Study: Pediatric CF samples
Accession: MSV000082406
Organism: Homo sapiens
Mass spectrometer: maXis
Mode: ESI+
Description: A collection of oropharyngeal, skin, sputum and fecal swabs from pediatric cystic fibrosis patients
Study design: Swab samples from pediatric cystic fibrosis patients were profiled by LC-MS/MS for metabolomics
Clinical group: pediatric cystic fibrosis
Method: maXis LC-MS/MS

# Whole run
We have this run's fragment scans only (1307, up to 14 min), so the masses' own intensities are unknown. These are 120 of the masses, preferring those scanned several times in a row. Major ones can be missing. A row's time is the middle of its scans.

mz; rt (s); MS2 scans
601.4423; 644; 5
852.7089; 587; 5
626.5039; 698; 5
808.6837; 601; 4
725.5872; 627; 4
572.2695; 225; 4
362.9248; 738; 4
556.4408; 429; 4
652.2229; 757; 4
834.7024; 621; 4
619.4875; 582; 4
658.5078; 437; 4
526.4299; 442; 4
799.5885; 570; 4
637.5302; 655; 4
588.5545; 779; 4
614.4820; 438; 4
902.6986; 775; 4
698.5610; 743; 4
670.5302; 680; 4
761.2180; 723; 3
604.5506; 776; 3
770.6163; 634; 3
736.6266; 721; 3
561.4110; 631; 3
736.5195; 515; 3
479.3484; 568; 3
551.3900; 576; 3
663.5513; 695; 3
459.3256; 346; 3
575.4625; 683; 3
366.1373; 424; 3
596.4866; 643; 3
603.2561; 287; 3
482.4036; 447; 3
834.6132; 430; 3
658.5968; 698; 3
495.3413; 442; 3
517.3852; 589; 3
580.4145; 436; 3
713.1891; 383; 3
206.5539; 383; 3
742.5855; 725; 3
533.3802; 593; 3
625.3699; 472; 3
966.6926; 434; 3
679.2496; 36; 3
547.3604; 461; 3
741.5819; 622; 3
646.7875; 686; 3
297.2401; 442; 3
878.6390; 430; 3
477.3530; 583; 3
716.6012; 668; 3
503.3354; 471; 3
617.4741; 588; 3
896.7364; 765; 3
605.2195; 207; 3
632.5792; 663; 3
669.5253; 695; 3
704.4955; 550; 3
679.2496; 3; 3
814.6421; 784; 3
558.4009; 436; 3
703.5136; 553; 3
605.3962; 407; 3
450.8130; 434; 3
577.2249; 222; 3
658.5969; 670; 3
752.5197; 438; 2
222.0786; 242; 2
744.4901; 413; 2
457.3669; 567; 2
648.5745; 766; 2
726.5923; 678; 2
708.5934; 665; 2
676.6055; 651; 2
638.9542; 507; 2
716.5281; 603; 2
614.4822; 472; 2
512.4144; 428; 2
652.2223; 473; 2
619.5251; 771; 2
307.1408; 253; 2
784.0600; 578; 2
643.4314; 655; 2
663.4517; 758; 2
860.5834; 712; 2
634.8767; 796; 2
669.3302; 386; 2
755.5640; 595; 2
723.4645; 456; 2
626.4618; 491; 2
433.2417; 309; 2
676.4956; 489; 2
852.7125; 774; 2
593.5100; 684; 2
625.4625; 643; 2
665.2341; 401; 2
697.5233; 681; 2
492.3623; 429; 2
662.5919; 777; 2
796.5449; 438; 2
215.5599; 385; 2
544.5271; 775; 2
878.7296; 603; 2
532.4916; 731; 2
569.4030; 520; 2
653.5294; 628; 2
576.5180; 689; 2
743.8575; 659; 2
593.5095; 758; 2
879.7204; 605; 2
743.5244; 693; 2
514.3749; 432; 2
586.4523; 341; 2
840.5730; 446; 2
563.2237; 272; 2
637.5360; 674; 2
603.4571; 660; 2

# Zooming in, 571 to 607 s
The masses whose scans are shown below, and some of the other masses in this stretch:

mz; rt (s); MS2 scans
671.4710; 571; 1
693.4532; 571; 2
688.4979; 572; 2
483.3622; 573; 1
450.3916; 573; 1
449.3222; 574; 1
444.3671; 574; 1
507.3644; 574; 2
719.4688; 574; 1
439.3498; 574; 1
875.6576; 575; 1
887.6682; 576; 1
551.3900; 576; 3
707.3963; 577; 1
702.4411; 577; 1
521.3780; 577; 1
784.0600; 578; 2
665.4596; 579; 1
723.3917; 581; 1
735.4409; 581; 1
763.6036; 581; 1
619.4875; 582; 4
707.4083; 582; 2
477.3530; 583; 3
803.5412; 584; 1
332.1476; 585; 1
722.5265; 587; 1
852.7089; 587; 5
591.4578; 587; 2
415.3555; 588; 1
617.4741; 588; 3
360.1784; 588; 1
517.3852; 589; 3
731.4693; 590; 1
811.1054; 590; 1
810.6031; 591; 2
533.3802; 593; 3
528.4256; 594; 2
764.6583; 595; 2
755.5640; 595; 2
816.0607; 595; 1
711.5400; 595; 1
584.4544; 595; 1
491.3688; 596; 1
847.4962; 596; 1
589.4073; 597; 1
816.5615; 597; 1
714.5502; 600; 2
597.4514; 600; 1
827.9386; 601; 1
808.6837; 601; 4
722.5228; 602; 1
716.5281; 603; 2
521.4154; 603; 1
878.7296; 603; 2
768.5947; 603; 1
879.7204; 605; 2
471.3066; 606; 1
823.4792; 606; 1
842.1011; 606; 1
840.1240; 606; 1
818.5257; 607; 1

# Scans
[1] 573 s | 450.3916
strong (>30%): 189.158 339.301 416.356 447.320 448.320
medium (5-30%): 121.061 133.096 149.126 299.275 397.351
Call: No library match. No confident formula. Low-mass fragments fit 133.096 C5H13N2O2+.

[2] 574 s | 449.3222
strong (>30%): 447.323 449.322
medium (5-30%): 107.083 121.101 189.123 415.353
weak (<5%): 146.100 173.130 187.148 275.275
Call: Ion formula probably C25H46NaO5+. Another ion of the same compound would help confirm this.

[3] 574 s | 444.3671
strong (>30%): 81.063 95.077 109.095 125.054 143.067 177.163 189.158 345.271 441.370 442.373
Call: Ion formula probably C25H50NO5+. A better scan would help confirm this. Much of the strong signal is not assigned to this ion.

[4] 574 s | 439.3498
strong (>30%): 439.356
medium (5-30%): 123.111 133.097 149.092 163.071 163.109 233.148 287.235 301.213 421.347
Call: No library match. No confident formula. Low-mass fragments fit 133.097 C5H13N2O2+.

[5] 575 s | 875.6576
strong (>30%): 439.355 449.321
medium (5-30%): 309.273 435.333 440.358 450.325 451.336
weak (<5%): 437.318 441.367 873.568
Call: Ion formula probably C50H92NaO10+.
Assigned peaks: 441.367 = C28H50NaO2+

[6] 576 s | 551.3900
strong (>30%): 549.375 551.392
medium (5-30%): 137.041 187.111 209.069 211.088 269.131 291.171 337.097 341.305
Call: Ion formula probably C30H56NaO7+. Another ion of the same compound would help confirm this.

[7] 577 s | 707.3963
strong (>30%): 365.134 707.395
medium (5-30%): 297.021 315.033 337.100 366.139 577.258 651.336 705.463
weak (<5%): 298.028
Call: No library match. Formula candidates: C31H64O15P+ 0.55; C36H60NaO12+ 0.11. Top candidate: [M+H]+ of C31H63O15P. Under C31H64O15P+: assigned product ions: 651.336 C27H56O15P+, 577.258 C23H46O14P+, 365.134 C15H26O8P+, 297.021 C5H14O12P+. Precursor loses C4H8 to 651.336.

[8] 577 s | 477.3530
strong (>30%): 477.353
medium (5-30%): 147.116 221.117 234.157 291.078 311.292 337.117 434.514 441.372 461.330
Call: Ion formula probably C29H49O5+. A better scan would help confirm this.

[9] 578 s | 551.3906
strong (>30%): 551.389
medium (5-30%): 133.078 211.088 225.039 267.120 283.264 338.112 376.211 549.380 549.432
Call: The ion is C30H56NaO7+. Another ion of the same compound would help confirm this.

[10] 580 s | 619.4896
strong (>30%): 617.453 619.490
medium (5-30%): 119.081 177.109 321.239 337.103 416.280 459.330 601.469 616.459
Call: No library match. No confident formula. Low-mass fragments fit 119.081 C4H11N2O2+.

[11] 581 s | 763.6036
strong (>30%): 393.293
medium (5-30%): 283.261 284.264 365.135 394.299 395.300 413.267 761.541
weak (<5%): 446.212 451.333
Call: Ion formula probably C44H84NaO8+. Much of the strong signal is not assigned to this ion.

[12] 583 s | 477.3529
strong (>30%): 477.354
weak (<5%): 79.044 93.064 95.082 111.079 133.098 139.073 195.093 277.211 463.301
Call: Ion formula probably C29H49O5+. A better scan would help confirm this.

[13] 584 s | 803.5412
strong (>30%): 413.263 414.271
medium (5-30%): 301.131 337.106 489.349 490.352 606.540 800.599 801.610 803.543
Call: The ion is C48H76NaO8+. Confidence 0.98.
Assigned peaks: 803.543 = C48H76NaO8+ (precursor) | 414.271 = C24H39NaO4+• | 413.263 = C24H38NaO4+

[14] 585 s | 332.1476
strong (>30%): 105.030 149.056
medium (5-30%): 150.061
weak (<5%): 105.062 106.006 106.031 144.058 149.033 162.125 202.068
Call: Ion formula probably C18H22NO5+. A better scan would help confirm this. Much of the strong signal is not assigned to this ion.

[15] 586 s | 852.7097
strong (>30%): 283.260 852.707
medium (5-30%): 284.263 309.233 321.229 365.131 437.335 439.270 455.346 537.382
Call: Ion formula probably C54H94NO6+. A better scan would help confirm this. Much of the strong signal is not assigned to this ion.

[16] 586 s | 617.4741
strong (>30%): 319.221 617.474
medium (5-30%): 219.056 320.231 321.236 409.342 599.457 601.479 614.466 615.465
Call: Ion formula probably C38H65O6+. A better scan would help confirm this.

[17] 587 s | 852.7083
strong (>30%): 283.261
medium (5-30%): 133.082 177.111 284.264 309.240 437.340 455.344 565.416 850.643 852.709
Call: Ion formula probably C54H94NO6+.
Assigned peaks: 852.709 = C54H94NO6+ (precursor) | 437.340 = C30H45O2+ | 309.240 = C19H33O3+ | 283.261 = C18H35O2+

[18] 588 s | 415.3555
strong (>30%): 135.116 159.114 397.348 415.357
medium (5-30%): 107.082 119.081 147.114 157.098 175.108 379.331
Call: The ion is C28H47O2+. Much of the strong signal is not assigned to this ion.

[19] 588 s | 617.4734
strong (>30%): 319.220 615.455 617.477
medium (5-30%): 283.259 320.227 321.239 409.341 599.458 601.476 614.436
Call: Ion formula probably C38H65O6+. A better scan would help confirm this. Much of the strong signal is not assigned to this ion.

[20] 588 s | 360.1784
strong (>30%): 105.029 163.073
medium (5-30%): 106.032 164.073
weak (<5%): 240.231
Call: Ion formula probably C20H26NO5+. Much of the strong signal is not assigned to this ion.

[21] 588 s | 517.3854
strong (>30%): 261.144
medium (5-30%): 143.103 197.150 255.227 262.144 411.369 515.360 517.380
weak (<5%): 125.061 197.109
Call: The ion is C30H54NaO5+. A better scan would help confirm this.

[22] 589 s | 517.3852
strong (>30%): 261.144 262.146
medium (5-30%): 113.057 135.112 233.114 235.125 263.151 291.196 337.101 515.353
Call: The ion is C30H54NaO5+. A better scan would help confirm this.

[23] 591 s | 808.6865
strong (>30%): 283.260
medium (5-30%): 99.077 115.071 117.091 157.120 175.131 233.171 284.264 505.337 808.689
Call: Ion formula probably C45H94NO10+. A better scan would help confirm this. Much of the strong signal is not assigned to this ion.

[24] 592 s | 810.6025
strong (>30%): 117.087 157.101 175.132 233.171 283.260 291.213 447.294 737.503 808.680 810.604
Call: Ion formula probably C46H85NO8P+. A better scan would help confirm this.

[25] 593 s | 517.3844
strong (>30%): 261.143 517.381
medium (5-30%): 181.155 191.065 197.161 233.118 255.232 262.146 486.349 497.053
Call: The ion is C30H54NaO5+. A better scan would help confirm this. Much of the strong signal is not assigned to this ion.

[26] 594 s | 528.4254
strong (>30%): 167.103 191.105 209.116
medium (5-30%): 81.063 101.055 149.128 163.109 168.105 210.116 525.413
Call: Ion formula probably C30H58NO6+. A better scan would help confirm this. Much of the strong signal is not assigned to this ion.

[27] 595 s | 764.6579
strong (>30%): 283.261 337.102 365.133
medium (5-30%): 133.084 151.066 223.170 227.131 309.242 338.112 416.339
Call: Ion formula probably C43H90NO9+. A better scan would help confirm this.

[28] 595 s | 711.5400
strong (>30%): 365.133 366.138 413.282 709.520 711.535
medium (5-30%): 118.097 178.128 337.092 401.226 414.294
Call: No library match. No confident formula. Low-mass fragments fit 118.097 C4H12N3O+.

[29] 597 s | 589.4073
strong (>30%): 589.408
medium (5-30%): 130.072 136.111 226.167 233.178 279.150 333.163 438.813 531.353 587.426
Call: Ion formula probably C35H57O7+. A better scan would help confirm this.

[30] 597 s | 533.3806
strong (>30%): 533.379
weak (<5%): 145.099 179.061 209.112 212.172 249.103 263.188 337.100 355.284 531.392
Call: Ion formula probably C30H54NaO6+. Another ion of the same compound would help confirm this.

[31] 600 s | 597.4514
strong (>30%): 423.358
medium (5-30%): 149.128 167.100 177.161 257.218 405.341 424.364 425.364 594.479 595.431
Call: Ion formula probably C38H61O5+. A better scan would help confirm this.

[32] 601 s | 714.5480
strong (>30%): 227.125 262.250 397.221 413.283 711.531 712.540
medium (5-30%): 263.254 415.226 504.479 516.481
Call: The ion is C40H76NO9+. A better scan would help confirm this. Much of the strong signal is not assigned to this ion.

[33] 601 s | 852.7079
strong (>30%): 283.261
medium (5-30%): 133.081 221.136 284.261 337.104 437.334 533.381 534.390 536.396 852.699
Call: Ion formula probably C54H94NO6+.
Assigned peaks: 852.699 = C54H94NO6+ (precursor) | 536.396 = C31H54NO6+ | 533.381 = C32H53O6+ | 283.261 = C18H35O2+

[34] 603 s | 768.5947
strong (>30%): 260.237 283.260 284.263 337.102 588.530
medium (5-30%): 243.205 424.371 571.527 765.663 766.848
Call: Ion formula probably C44H82NO9+.

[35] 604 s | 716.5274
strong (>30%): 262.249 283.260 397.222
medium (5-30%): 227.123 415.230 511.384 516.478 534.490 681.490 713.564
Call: Ion formula probably C39H74NO10+. A better scan would help confirm this. Much of the strong signal is not assigned to this ion.

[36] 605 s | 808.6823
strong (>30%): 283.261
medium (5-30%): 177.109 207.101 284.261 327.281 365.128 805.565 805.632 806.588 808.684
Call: Tentatively CCCCCCCCCCCCCCCC(=O)OCCOCCOCCOCCOCCOCCOCCOCCOCCCCCCCCCCCCC or a related isomer (C45H90O10, [M+NH4]+). A better scan would help confirm this. Confidence 0.68.
Assigned peaks: 808.684 = C45H94NO10+ (precursor) | 283.261 = C18H35O2+ | 207.101 = C12H15O3+

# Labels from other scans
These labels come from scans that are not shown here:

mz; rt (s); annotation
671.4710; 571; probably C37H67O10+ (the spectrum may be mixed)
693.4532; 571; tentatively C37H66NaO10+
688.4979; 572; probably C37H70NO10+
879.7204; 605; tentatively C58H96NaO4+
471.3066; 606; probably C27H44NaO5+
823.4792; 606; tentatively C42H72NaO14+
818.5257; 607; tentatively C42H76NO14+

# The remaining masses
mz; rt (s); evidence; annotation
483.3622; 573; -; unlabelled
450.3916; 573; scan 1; unlabelled
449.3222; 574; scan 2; tentatively C25H46NaO5+
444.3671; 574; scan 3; tentatively C25H50NO5+ (the spectrum may be mixed)
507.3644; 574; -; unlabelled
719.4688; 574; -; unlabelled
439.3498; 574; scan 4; unlabelled
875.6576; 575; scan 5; tentatively C50H92NaO10+
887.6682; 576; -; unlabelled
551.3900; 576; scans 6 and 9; tentatively C30H56NaO7+
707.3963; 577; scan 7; unlabelled
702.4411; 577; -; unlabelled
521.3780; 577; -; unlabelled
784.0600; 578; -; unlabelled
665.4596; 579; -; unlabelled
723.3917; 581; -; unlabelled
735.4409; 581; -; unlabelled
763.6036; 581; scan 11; tentatively C44H84NaO8+ (the spectrum may be mixed)
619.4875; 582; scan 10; unlabelled
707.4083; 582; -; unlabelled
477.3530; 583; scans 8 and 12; tentatively C29H49O5+
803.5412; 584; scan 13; C48H76NaO8+
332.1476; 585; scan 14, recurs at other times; tentatively C18H22NO5+ (the spectrum may be mixed) (perhaps background, or a peak's tail)
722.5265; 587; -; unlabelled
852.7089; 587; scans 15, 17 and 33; tentatively C54H94NO6+ (the spectrum may be mixed)
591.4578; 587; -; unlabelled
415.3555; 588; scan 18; probably C28H47O2+ (the spectrum may be mixed)
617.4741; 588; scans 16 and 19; tentatively C38H65O6+
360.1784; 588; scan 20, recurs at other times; tentatively C20H26NO5+ (the spectrum may be mixed) (perhaps background, or a peak's tail)
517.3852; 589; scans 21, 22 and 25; probably C30H54NaO5+
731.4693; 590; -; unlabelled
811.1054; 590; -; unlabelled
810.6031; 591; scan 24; tentatively C46H85NO8P+
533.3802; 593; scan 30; tentatively C30H54NaO6+
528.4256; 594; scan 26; tentatively C30H58NO6+ (the spectrum may be mixed)
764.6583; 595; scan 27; tentatively C43H90NO9+
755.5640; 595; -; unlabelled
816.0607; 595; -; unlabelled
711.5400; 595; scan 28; unlabelled
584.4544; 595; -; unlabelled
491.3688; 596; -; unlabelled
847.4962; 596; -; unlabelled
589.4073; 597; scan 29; tentatively C35H57O7+
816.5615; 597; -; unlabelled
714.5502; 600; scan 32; probably C40H76NO9+ (the spectrum may be mixed)
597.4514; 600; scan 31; tentatively C38H61O5+
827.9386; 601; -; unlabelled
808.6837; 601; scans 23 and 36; tentatively CCCCCCCCCCCCCCCC(=O)OCCOCCOCCOCCOCCOCCOCCOCCOCCCCCCCCCCCCC or an isomer, C45H90O10 [M+NH4]+, usually a lab contaminant
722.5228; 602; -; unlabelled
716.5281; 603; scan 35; tentatively C39H74NO10+ (the spectrum may be mixed)
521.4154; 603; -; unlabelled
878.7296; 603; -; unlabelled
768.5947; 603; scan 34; tentatively C44H82NO9+
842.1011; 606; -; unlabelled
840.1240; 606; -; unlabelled